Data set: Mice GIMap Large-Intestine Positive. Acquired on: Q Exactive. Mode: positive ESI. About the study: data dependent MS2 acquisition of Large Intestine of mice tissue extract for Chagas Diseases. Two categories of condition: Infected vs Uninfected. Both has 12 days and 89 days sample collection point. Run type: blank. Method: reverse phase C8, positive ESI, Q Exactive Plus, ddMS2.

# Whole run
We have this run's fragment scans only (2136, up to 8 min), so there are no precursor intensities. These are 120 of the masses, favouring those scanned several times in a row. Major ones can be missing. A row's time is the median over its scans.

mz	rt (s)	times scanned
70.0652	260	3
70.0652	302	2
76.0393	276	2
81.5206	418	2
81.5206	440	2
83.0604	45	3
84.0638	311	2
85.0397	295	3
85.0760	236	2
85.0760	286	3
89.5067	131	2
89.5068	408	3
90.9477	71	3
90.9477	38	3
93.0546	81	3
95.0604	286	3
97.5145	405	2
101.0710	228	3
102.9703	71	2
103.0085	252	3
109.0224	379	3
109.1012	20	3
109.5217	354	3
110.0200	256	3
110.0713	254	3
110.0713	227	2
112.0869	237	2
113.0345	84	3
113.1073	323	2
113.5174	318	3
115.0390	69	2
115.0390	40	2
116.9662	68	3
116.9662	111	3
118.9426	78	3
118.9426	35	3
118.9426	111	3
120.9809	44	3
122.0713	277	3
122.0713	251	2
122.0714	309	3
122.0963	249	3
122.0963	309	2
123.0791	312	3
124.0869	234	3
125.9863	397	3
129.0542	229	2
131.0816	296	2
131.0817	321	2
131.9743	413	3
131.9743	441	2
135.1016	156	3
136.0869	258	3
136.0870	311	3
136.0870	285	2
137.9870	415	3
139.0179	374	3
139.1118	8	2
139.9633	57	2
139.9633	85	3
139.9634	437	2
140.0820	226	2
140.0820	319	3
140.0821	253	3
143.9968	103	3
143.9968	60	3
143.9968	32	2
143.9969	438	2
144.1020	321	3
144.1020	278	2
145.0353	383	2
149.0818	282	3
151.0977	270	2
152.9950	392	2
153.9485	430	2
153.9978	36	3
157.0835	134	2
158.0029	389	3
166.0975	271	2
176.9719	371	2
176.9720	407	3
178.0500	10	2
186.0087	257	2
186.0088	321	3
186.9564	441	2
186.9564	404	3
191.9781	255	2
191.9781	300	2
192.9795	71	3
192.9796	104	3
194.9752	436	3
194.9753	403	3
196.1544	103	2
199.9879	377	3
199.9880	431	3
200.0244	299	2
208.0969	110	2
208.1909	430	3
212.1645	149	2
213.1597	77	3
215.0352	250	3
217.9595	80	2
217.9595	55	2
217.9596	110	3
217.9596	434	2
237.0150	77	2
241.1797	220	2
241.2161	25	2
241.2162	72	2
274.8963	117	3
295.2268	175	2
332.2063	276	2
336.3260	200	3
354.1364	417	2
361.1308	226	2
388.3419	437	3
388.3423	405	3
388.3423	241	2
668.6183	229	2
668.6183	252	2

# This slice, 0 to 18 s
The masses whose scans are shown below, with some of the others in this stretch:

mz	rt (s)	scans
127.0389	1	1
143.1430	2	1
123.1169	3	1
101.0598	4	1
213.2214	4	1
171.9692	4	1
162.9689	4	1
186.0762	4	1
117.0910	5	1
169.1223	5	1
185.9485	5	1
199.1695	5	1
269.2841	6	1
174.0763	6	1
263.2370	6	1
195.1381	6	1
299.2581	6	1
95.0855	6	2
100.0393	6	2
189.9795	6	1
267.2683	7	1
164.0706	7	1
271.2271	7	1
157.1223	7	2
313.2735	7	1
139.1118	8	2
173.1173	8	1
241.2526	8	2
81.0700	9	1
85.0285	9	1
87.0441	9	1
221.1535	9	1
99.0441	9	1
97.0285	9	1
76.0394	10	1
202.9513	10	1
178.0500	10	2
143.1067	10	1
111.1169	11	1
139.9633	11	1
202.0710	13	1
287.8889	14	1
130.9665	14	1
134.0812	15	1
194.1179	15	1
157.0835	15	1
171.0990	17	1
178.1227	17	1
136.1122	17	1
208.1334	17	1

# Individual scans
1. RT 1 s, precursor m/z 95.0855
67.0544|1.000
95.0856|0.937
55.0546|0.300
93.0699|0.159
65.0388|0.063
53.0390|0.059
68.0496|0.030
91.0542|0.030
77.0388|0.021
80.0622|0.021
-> Composition C7H11+; not identified further.
Peak assignments: m/z 95.0856 precursor; m/z 67.0544 C5H7+ loss of C2H4; m/z 65.0388 C5H5+ loss of C2H6; m/z 55.0546 C4H7+ loss of C3H4; m/z 53.0390 C4H5+ loss of C3H6

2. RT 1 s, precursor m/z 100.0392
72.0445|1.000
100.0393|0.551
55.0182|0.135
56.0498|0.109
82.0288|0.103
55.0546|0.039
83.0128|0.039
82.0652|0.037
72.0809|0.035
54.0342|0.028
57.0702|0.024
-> Composition C4H6NO2+; not identified further.
Peak assignments: m/z 100.0393 precursor; m/z 82.0288 C4H4NO+ loss of H2O; m/z 72.0445 C3H6NO+ loss of CO; m/z 56.0498 C3H6N+ loss of CO2; m/z 55.0182 C3H3O+ loss of CH3NO

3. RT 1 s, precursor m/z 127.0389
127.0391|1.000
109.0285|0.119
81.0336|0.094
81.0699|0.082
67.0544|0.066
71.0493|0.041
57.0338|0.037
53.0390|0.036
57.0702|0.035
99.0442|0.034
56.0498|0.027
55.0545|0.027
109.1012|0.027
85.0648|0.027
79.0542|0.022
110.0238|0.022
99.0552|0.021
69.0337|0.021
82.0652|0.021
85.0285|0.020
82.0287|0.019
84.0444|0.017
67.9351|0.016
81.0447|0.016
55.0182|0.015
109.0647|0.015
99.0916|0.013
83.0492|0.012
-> Composition C6H7O3+; not identified further.
Peak assignments: m/z 127.0391 precursor; m/z 109.0285 C6H5O2+ loss of H2O; m/z 99.0442 C5H7O2+ loss of CO; m/z 85.0285 C4H5O2+ loss of C2H2O; m/z 83.0492 C5H7O+ loss of CO2; m/z 81.0336 C5H5O+ loss of CH2O2; m/z 71.0493 C4H7O+ loss of C2O2; m/z 69.0337 C4H5O+ loss of C2H2O2; m/z 57.0338 C3H5O+ loss of C3H2O2; m/z 55.0545 C4H7+ loss of C2O3; m/z 55.0182 C3H3O+ loss of C3H4O2; m/z 53.0390 C4H5+ loss of C2H2O3

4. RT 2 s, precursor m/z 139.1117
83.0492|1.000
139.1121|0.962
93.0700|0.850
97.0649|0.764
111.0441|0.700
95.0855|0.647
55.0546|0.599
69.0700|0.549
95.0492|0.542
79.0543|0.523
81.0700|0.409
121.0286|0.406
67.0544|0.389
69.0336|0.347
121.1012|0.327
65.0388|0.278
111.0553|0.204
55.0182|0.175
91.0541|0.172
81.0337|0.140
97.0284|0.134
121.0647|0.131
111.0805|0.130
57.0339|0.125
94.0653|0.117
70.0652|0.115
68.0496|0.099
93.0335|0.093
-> Formula only (level 4): ion C9H15O+; adduct uncertain.
Peak assignments: m/z 139.1121 precursor; m/z 121.1012 C9H13+ loss of H2O; m/z 111.0805 C7H11O+ loss of C2H4; m/z 97.0649 C6H9O+ loss of C3H6; m/z 95.0855 C7H11+ loss of C2H4O; m/z 95.0492 C6H7O+ loss of C3H8; m/z 93.0700 C7H9+ loss of C2H6O; m/z 91.0541 C7H7+; m/z 83.0492 C5H7O+ loss of C4H8; m/z 81.0700 C6H9+ loss of C3H6O; m/z 81.0337 C5H5O+ loss of C4H10; m/z 79.0543 C6H7+ loss of C3H8O; m/z 69.0700 C5H9+ loss of C4H6O; m/z 69.0336 C4H5O+ loss of C5H10; m/z 67.0544 C5H7+ loss of C4H8O; m/z 65.0388 C5H5+ loss of C4H10O; m/z 57.0339 C3H5O+ loss of C6H10; m/z 55.0546 C4H7+ loss of C5H8O; m/z 55.0182 C3H3O+ loss of C6H12

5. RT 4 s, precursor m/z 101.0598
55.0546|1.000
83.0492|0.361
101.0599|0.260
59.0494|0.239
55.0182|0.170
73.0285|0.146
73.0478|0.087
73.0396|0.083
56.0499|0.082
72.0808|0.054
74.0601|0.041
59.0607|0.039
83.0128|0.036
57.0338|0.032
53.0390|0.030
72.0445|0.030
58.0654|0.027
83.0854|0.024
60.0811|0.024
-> C5H9O2+; most likely C5H8O2 as [M+H]+. No structure assigned.
Chance of each structure for C5H8O2 [M+H]+: 5-valerolactone, O=C1CCCCO1: 0.47; pent-2-enoic acid, CCC=CC(=O)O: 0.09; 4-ethyloxetan-2-one, CCC1CC(=O)O1: 0.05; something else: 0.39
Peak assignments: m/z 101.0599 precursor; m/z 83.0492 C5H7O+ loss of H2O; m/z 73.0285 C3H5O2+ loss of C2H4; m/z 59.0494 C3H7O+ loss of C2H2O; m/z 55.0546 C4H7+ loss of CH2O2; m/z 55.0182 C3H3O+ loss of C2H6O

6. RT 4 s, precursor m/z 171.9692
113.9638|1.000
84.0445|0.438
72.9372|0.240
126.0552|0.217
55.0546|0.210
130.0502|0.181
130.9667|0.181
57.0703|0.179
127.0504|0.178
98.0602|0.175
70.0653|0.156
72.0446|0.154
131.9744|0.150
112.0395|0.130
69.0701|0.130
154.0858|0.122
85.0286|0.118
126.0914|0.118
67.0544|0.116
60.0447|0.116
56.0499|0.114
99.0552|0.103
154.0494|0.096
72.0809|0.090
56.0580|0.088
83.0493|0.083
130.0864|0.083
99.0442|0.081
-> Unassigned.

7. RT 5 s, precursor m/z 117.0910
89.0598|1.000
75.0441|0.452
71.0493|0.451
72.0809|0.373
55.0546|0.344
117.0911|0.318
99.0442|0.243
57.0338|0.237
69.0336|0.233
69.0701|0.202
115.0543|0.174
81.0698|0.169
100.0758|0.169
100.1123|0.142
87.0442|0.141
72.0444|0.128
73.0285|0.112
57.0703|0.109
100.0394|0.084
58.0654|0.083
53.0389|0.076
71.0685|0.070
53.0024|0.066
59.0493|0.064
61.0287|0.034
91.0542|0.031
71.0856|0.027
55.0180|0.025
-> C6H13O2+; most likely C6H12O2 as [M+H]+. No structure assigned.
Chance of each structure for C6H12O2 [M+H]+: hexanoate, CCCCCC(=O)O: 0.36; 2-Methylvaleric Acid, CCCC(C)C(=O)O: 0.11; 4-Methylvaleric acid, CC(C)CCC(=O)O: 0.05; 2-ethylbutyric acid, CCC(CC)C(=O)O: 0.04; something else: 0.44
Peak assignments: m/z 117.0911 precursor; m/z 89.0598 C4H9O2+ loss of C2H4; m/z 87.0442 C4H7O2+ loss of C2H6; m/z 81.0698 C6H9+ loss of 2 H2O; m/z 75.0441 C3H7O2+ loss of C3H6; m/z 73.0285 C3H5O2+ loss of C3H8; m/z 71.0493 C4H7O+ loss of C2H6O; m/z 69.0701 C5H9+ loss of CH4O2; m/z 69.0336 C4H5O+; m/z 59.0493 C3H7O+ loss of C3H6O; m/z 57.0703 C4H9+ loss of C2H4O2; m/z 57.0338 C3H5O+ loss of C3H8O; m/z 55.0546 C4H7+ loss of C2H6O2; m/z 53.0389 C4H5+

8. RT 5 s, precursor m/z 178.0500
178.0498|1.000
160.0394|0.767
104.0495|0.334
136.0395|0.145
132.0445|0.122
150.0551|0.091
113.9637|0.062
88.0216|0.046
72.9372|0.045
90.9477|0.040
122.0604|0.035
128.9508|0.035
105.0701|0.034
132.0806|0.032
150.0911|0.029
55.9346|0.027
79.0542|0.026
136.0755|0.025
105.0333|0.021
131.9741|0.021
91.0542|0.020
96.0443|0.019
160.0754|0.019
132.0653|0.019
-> Composition C9H8NO3+; not identified further.
Chance of each structure for C9H7NO3 [M+H]+: 2-hydroxy-1H-indole-3-carboxylic acid, O=C(O)c1c(O)[nH]c2ccccc12: 0.07; ABOA, CC(=O)c1cccc2oc(=O)[nH]c12: 0.06; something else: 0.87
Peak assignments: m/z 178.0498 precursor; m/z 160.0394 C9H6NO2+ loss of H2O; m/z 150.0551 C8H8NO2+ loss of CO; m/z 136.0395 C7H6NO2+ loss of C2H2O; m/z 132.0445 C8H6NO+ loss of CH2O2; m/z 122.0604 C7H8NO+ loss of C2O2; m/z 104.0495 C7H6N+ loss of C2H2O3

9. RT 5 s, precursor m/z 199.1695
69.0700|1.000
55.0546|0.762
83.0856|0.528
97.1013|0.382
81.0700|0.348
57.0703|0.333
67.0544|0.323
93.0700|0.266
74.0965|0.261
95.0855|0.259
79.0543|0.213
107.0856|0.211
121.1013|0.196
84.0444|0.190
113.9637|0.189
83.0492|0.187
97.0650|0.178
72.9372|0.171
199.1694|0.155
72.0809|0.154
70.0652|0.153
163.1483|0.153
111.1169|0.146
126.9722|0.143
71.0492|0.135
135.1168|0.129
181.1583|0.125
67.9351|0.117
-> Level 4: C12H23O2+.
Peak assignments: m/z 199.1694 precursor; m/z 181.1583 C12H21O+ loss of H2O; m/z 163.1483 C12H19+ loss of 2 H2O; m/z 135.1168 C10H15+; m/z 121.1013 C9H13+; m/z 111.1169 C8H15+ loss of C4H8O2; m/z 107.0856 C8H11+; m/z 97.1013 C7H13+ loss of C5H10O2; m/z 97.0650 C6H9O+ loss of C6H14O; m/z 95.0855 C7H11+ loss of C5H12O2; m/z 93.0700 C7H9+; m/z 83.0856 C6H11+ loss of C6H12O2; m/z 83.0492 C5H7O+ loss of C7H16O; m/z 81.0700 C6H9+ loss of C6H14O2; m/z 79.0543 C6H7+; m/z 71.0492 C4H7O+ loss of C8H16O; m/z 69.0700 C5H9+ loss of C7H14O2; m/z 67.0544 C5H7+ loss of C7H16O2; m/z 57.0703 C4H9+ loss of C8H14O2; m/z 55.0546 C4H7+ loss of C8H16O2

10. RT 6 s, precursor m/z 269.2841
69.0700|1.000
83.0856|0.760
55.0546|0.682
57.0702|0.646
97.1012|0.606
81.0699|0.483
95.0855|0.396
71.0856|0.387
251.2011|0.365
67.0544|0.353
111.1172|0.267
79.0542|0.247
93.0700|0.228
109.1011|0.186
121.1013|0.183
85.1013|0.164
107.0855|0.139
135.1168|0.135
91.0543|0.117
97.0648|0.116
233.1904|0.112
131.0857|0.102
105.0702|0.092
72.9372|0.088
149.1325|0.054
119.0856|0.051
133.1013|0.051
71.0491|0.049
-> C18H37O+; most likely C18H36O as [M+H]+. No structure assigned.
Peak assignments: m/z 111.1172 C8H15+ loss of C10H22O; m/z 109.1011 C8H13+; m/z 97.1012 C7H13+ loss of C11H24O; m/z 95.0855 C7H11+; m/z 85.1013 C6H13+ loss of C12H24O; m/z 83.0856 C6H11+ loss of C12H26O; m/z 81.0699 C6H9+; m/z 71.0856 C5H11+ loss of C13H26O; m/z 71.0491 C4H7O+ loss of C14H30; m/z 69.0700 C5H9+; m/z 67.0544 C5H7+; m/z 57.0702 C4H9+; m/z 55.0546 C4H7+

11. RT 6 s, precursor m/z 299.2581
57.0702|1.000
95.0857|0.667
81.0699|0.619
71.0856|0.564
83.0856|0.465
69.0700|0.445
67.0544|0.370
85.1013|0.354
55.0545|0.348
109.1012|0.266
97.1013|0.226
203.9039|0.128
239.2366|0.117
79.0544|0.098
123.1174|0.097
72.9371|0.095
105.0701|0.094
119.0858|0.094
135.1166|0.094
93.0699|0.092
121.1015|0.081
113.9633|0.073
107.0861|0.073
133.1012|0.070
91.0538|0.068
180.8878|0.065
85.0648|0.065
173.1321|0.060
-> Composition C18H35O3+; not identified further.
Peak assignments: m/z 239.2366 C16H31O+ loss of C2H4O2; m/z 135.1166 C10H15+; m/z 133.1012 C10H13+; m/z 123.1174 C9H15+ loss of C9H20O3; m/z 121.1015 C9H13+; m/z 119.0858 C9H11+; m/z 109.1012 C8H13+ loss of C10H22O3; m/z 107.0861 C8H11+; m/z 105.0701 C8H9+; m/z 97.1013 C7H13+; m/z 95.0857 C7H11+; m/z 93.0699 C7H9+; m/z 91.0538 C7H7+; m/z 85.1013 C6H13+; m/z 85.0648 C5H9O+; m/z 83.0856 C6H11+; m/z 81.0699 C6H9+; m/z 79.0544 C6H7+; m/z 71.0856 C5H11+; m/z 69.0700 C5H9+; m/z 67.0544 C5H7+; m/z 57.0702 C4H9+; m/z 55.0545 C4H7+

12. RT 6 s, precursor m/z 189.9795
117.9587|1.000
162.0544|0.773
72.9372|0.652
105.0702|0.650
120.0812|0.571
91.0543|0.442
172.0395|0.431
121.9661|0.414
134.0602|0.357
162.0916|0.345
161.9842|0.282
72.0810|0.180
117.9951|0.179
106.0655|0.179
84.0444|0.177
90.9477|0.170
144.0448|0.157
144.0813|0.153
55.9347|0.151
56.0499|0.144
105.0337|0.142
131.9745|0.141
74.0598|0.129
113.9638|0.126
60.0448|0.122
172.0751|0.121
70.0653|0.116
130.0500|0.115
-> Neutral losses: CO to 161.9842.

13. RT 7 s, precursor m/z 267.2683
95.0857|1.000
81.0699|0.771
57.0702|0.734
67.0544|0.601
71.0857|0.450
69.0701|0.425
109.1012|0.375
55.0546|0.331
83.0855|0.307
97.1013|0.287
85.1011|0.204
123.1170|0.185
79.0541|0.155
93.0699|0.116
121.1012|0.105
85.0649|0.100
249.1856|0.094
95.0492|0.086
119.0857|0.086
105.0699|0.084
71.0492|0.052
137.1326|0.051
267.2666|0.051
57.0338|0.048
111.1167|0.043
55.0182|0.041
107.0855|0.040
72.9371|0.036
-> Composition C18H35O+; not identified further.
Peak assignments: m/z 267.2666 precursor; m/z 137.1326 C10H17+ loss of C8H18O; m/z 123.1170 C9H15+ loss of C9H20O; m/z 121.1012 C9H13+; m/z 111.1167 C8H15+ loss of C10H20O; m/z 109.1012 C8H13+ loss of C10H22O; m/z 97.1013 C7H13+ loss of C11H22O; m/z 95.0857 C7H11+ loss of C11H24O; m/z 93.0699 C7H9+; m/z 85.1011 C6H13+ loss of C12H22O; m/z 85.0649 C5H9O+ loss of C13H26; m/z 83.0855 C6H11+ loss of C12H24O; m/z 81.0699 C6H9+ loss of C12H26O; m/z 79.0541 C6H7+; m/z 71.0857 C5H11+ loss of C13H24O; m/z 71.0492 C4H7O+ loss of C14H28; m/z 69.0701 C5H9+ loss of C13H26O; m/z 67.0544 C5H7+; m/z 57.0702 C4H9+; m/z 57.0338 C3H5O+; m/z 55.0546 C4H7+; m/z 55.0182 C3H3O+

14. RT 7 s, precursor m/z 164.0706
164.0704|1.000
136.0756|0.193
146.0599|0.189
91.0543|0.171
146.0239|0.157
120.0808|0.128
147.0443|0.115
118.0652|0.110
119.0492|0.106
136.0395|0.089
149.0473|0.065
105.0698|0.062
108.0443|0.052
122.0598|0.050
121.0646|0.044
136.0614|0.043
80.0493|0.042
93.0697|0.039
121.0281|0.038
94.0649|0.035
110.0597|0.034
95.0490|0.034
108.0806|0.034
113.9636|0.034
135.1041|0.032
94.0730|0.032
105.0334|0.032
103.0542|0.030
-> Composition C9H10NO2+; not identified further.
Peak assignments: m/z 164.0704 precursor; m/z 149.0473 C8H7NO2+•; m/z 147.0443 C9H7O2+ loss of NH3; m/z 146.0599 C9H8NO+ loss of H2O; m/z 136.0756 C8H10NO+ loss of CO; m/z 136.0395 C7H6NO2+ loss of C2H4; m/z 122.0598 C7H8NO+ loss of C2H2O; m/z 121.0646 C8H9O+ loss of HNCO; m/z 121.0281 C7H5O2+ loss of C2H5N; m/z 120.0808 C8H10N+ loss of CO2; m/z 119.0492 C8H7O+ loss of CH3NO; m/z 118.0652 C8H8N+ loss of CH2O2; m/z 110.0597 C6H8NO+ loss of C3H2O; m/z 108.0806 C7H10N+ loss of C2O2; m/z 108.0443 C6H6NO+ loss of C3H4O; m/z 105.0698 C8H9+ loss of CHNO2; m/z 105.0334 C7H5O+ loss of C2H5NO; m/z 103.0542 C8H7+ loss of CH3NO2; m/z 95.0490 C6H7O+ loss of C3H3NO; m/z 94.0649 C6H8N+ loss of C3H2O2; m/z 93.0697 C7H9+ loss of C2HNO2; m/z 91.0543 C7H7+ loss of C2H3NO2; m/z 80.0493 C5H6N+ loss of C4H4O2

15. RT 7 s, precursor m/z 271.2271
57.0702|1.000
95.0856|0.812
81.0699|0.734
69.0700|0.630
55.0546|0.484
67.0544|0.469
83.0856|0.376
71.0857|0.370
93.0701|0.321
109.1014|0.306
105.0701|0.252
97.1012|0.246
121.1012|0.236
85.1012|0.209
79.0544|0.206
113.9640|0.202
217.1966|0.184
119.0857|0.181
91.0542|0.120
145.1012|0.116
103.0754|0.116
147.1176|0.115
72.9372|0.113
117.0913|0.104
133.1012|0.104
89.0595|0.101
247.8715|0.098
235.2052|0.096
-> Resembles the [M+H]+ spectrum of FA 18:2;O (m/z 297.2424); the precursor differs by -C2H2. Formula C16H30O3, [M+H]+. Reads as C2H2 fewer. The formula is firmer than the structure.
Peak assignments: m/z 235.2052 C16H27O+ loss of 2 H2O; m/z 147.1176 C11H15+; m/z 145.1012 C11H13+; m/z 133.1012 C10H13+; m/z 121.1012 C9H13+; m/z 119.0857 C9H11+; m/z 109.1014 C8H13+ loss of C8H18O3; m/z 105.0701 C8H9+; m/z 97.1012 C7H13+ loss of C9H18O3; m/z 95.0856 C7H11+ loss of C9H20O3; m/z 93.0701 C7H9+; m/z 91.0542 C7H7+; m/z 85.1012 C6H13+ loss of C10H18O3; m/z 83.0856 C6H11+ loss of C10H20O3; m/z 81.0699 C6H9+ loss of C10H22O3; m/z 79.0544 C6H7+; m/z 71.0857 C5H11+; m/z 69.0700 C5H9+; m/z 67.0544 C5H7+; m/z 57.0702 C4H9+; m/z 55.0546 C4H7+

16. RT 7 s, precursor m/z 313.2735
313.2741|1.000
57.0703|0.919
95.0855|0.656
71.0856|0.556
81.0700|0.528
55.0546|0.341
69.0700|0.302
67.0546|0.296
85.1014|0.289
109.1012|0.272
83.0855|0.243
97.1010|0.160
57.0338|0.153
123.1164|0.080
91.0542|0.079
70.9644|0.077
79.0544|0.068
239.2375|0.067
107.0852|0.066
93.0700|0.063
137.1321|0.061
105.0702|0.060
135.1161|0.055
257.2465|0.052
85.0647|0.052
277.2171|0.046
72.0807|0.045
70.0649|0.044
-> Composition C19H37O3+; not identified further.
Peak assignments: m/z 313.2741 precursor; m/z 239.2375 C16H31O+ loss of C3H6O2; m/z 137.1321 C10H17+ loss of C9H20O3; m/z 135.1161 C10H15+; m/z 123.1164 C9H15+ loss of C10H22O3; m/z 109.1012 C8H13+; m/z 107.0852 C8H11+; m/z 105.0702 C8H9+; m/z 97.1010 C7H13+; m/z 95.0855 C7H11+; m/z 93.0700 C7H9+; m/z 91.0542 C7H7+; m/z 85.1014 C6H13+; m/z 85.0647 C5H9O+; m/z 83.0855 C6H11+; m/z 81.0700 C6H9+; m/z 79.0544 C6H7+; m/z 71.0856 C5H11+; m/z 69.0700 C5H9+; m/z 67.0546 C5H7+; m/z 57.0703 C4H9+; m/z 57.0338 C3H5O+; m/z 55.0546 C4H7+

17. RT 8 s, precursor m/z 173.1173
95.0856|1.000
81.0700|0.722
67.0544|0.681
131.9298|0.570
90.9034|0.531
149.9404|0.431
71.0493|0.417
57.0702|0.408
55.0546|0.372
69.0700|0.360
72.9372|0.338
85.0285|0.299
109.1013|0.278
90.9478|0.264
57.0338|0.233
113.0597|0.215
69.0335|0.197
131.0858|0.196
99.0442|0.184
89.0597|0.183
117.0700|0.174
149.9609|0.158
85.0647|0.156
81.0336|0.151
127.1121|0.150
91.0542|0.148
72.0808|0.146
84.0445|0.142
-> Composition C9H17O3+; not identified further.
Peak assignments: m/z 127.1121 C8H15O+ loss of CH2O2; m/z 113.0597 C6H9O2+ loss of C3H8O; m/z 109.1013 C8H13+ loss of CH2O2 + H2O; m/z 99.0442 C5H7O2+ loss of C4H10O; m/z 95.0856 C7H11+ loss of C2H6O3; m/z 91.0542 C7H7+; m/z 89.0597 C4H9O2+ loss of C5H8O; m/z 85.0647 C5H9O+ loss of C4H8O2; m/z 85.0285 C4H5O2+ loss of C5H12O; m/z 81.0700 C6H9+ loss of C3H8O3; m/z 81.0336 C5H5O+; m/z 71.0493 C4H7O+ loss of C5H10O2; m/z 69.0700 C5H9+ loss of C4H8O3; m/z 69.0335 C4H5O+ loss of C5H12O2; m/z 67.0544 C5H7+ loss of C4H10O3; m/z 57.0702 C4H9+ loss of C5H8O3; m/z 57.0338 C3H5O+ loss of C6H12O2; m/z 55.0546 C4H7+ loss of C5H10O3

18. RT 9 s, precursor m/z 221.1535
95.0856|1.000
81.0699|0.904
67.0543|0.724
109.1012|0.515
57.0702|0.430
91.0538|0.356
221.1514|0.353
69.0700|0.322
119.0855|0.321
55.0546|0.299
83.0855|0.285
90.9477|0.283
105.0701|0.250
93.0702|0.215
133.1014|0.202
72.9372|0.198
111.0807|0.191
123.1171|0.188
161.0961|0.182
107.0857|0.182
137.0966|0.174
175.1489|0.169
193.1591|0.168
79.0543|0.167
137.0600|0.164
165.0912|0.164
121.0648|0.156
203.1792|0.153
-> Composition C14H21O2+; not identified further.
Peak assignments: m/z 221.1514 precursor; m/z 193.1591 C13H21O+ loss of CO; m/z 175.1489 C13H19+ loss of CH2O2; m/z 165.0912 C10H13O2+ loss of C4H8; m/z 161.0961 C11H13O+ loss of C3H8O; m/z 137.0966 C9H13O+ loss of C5H8O; m/z 137.0600 C8H9O2+ loss of C6H12; m/z 133.1014 C10H13+ loss of C4H8O2; m/z 123.1171 C9H15+ loss of C5H6O2; m/z 121.0648 C8H9O+ loss of C6H12O; m/z 119.0855 C9H11+ loss of C5H10O2; m/z 111.0807 C7H11O+ loss of C7H10O; m/z 109.1012 C8H13+ loss of C6H8O2; m/z 107.0857 C8H11+ loss of C6H10O2; m/z 105.0701 C8H9+ loss of C6H12O2; m/z 95.0856 C7H11+ loss of C7H10O2; m/z 93.0702 C7H9+ loss of C7H12O2; m/z 91.0538 C7H7+ loss of C7H14O2; m/z 83.0855 C6H11+ loss of C8H10O2; m/z 81.0699 C6H9+ loss of C8H12O2; m/z 79.0543 C6H7+ loss of C8H14O2; m/z 69.0700 C5H9+ loss of C9H12O2; m/z 67.0543 C5H7+ loss of C9H14O2; m/z 57.0702 C4H9+ loss of C10H12O2; m/z 55.0546 C4H7+ loss of C10H14O2

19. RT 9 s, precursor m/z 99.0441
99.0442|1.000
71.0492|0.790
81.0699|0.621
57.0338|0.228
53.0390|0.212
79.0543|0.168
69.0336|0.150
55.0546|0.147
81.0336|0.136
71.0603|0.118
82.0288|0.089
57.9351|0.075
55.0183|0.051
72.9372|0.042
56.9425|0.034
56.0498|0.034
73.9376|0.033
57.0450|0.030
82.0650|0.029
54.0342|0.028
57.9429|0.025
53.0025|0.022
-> Composition C5H7O2+; not identified further.
Peak assignments: m/z 99.0442 precursor; m/z 81.0336 C5H5O+ loss of H2O; m/z 71.0492 C4H7O+ loss of CO; m/z 69.0336 C4H5O+ loss of CH2O; m/z 57.0338 C3H5O+ loss of C2H2O; m/z 55.0546 C4H7+ loss of CO2; m/z 55.0183 C3H3O+ loss of C2H4O; m/z 53.0390 C4H5+ loss of CH2O2

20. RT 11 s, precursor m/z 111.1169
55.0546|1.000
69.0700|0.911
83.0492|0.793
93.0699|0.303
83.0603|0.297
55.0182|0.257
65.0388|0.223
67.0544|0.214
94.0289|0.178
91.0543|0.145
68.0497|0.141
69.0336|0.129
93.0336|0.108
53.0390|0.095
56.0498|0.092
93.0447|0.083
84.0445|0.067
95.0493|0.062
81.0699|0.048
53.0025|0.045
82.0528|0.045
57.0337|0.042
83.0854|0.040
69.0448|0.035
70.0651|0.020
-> Composition C8H15+; not identified further.

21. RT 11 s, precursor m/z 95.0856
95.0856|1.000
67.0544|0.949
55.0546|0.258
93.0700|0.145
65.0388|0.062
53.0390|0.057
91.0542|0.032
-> Composition C7H11+; not identified further. Possibly formed in the source.
Peak assignments: m/z 95.0856 precursor; m/z 67.0544 C5H7+ loss of C2H4; m/z 65.0388 C5H5+ loss of C2H6; m/z 55.0546 C4H7+ loss of C3H4; m/z 53.0390 C4H5+ loss of C3H6

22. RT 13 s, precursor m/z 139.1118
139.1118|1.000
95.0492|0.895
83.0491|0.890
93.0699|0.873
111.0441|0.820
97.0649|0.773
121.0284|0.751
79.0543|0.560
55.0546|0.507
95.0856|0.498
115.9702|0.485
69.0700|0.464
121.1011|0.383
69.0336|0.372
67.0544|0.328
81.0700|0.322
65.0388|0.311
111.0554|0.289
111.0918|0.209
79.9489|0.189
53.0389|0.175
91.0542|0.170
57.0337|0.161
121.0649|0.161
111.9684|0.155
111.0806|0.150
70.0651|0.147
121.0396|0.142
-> Formula only (level 4): ion C9H15O+; adduct uncertain.
Peak assignments: m/z 139.1118 precursor; m/z 121.1011 C9H13+ loss of H2O; m/z 111.0806 C7H11O+ loss of C2H4; m/z 97.0649 C6H9O+ loss of C3H6; m/z 95.0856 C7H11+ loss of C2H4O; m/z 95.0492 C6H7O+ loss of C3H8; m/z 93.0699 C7H9+ loss of C2H6O; m/z 91.0542 C7H7+; m/z 83.0491 C5H7O+ loss of C4H8; m/z 81.0700 C6H9+ loss of C3H6O; m/z 79.0543 C6H7+ loss of C3H8O; m/z 69.0700 C5H9+ loss of C4H6O; m/z 69.0336 C4H5O+ loss of C5H10; m/z 67.0544 C5H7+ loss of C4H8O; m/z 65.0388 C5H5+ loss of C4H10O; m/z 57.0337 C3H5O+ loss of C6H10; m/z 55.0546 C4H7+ loss of C5H8O; m/z 53.0389 C4H5+ loss of C5H10O

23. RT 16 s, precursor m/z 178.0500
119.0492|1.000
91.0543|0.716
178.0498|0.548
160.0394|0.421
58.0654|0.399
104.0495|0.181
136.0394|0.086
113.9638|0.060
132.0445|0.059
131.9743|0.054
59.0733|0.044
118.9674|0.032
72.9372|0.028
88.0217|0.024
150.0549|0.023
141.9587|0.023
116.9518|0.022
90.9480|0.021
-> Composition C9H8NO3+; not identified further.
Peak assignments: m/z 178.0498 precursor; m/z 160.0394 C9H6NO2+ loss of H2O; m/z 136.0394 C7H6NO2+ loss of C2H2O; m/z 132.0445 C8H6NO+ loss of CH2O2; m/z 119.0492 C8H7O+ loss of CHNO2; m/z 104.0495 C7H6N+ loss of C2H2O3; m/z 91.0543 C7H7+ loss of C2HNO3

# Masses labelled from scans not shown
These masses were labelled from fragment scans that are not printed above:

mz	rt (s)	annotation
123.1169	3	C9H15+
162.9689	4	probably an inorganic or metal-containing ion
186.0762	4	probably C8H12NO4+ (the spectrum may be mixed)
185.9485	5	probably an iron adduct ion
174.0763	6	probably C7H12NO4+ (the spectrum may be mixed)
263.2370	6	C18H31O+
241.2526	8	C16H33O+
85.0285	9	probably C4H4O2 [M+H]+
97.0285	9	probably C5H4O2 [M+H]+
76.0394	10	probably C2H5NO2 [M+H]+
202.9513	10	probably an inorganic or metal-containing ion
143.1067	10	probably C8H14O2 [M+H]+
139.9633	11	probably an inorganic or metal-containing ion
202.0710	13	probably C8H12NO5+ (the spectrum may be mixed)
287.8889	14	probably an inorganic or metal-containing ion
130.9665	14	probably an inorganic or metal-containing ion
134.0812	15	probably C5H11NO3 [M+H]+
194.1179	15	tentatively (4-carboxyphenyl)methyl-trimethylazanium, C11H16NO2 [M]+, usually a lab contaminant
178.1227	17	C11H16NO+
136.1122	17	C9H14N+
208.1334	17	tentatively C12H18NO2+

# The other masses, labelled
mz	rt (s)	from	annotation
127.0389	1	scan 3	C6H7O3+
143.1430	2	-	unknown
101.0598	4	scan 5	probably C5H8O2 [M+H]+
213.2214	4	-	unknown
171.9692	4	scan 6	unknown
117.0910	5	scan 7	probably C6H12O2 [M+H]+
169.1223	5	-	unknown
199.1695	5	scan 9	C12H23O2+
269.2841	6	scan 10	probably C18H36O [M+H]+
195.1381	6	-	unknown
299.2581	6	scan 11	C18H35O3+
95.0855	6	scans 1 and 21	C7H11+
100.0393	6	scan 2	C4H6NO2+
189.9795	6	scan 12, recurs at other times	unknown (perhaps background, or a peak's tail)
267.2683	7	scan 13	C18H35O+
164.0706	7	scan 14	C9H10NO2+
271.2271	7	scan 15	probably C16H30O3 [M+H]+
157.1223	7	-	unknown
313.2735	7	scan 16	C19H37O3+
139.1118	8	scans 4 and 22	C9H15O+
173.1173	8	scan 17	C9H17O3+
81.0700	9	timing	probably [M+H-2H2O]+ of the molecule that gives 117.0910 (C6H12O2)
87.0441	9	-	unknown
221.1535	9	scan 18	C14H21O2+
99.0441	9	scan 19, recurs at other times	C5H7O2+ (perhaps background, or a peak's tail)
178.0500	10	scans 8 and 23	C9H8NO3+
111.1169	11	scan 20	probably C8H15+
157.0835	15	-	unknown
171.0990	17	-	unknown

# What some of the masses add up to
- At 5 s, 2 masses probably come from one molecule, C6H12O2: 117.0910 [M+H]+ and 81.0700 [M+H-2H2O]+.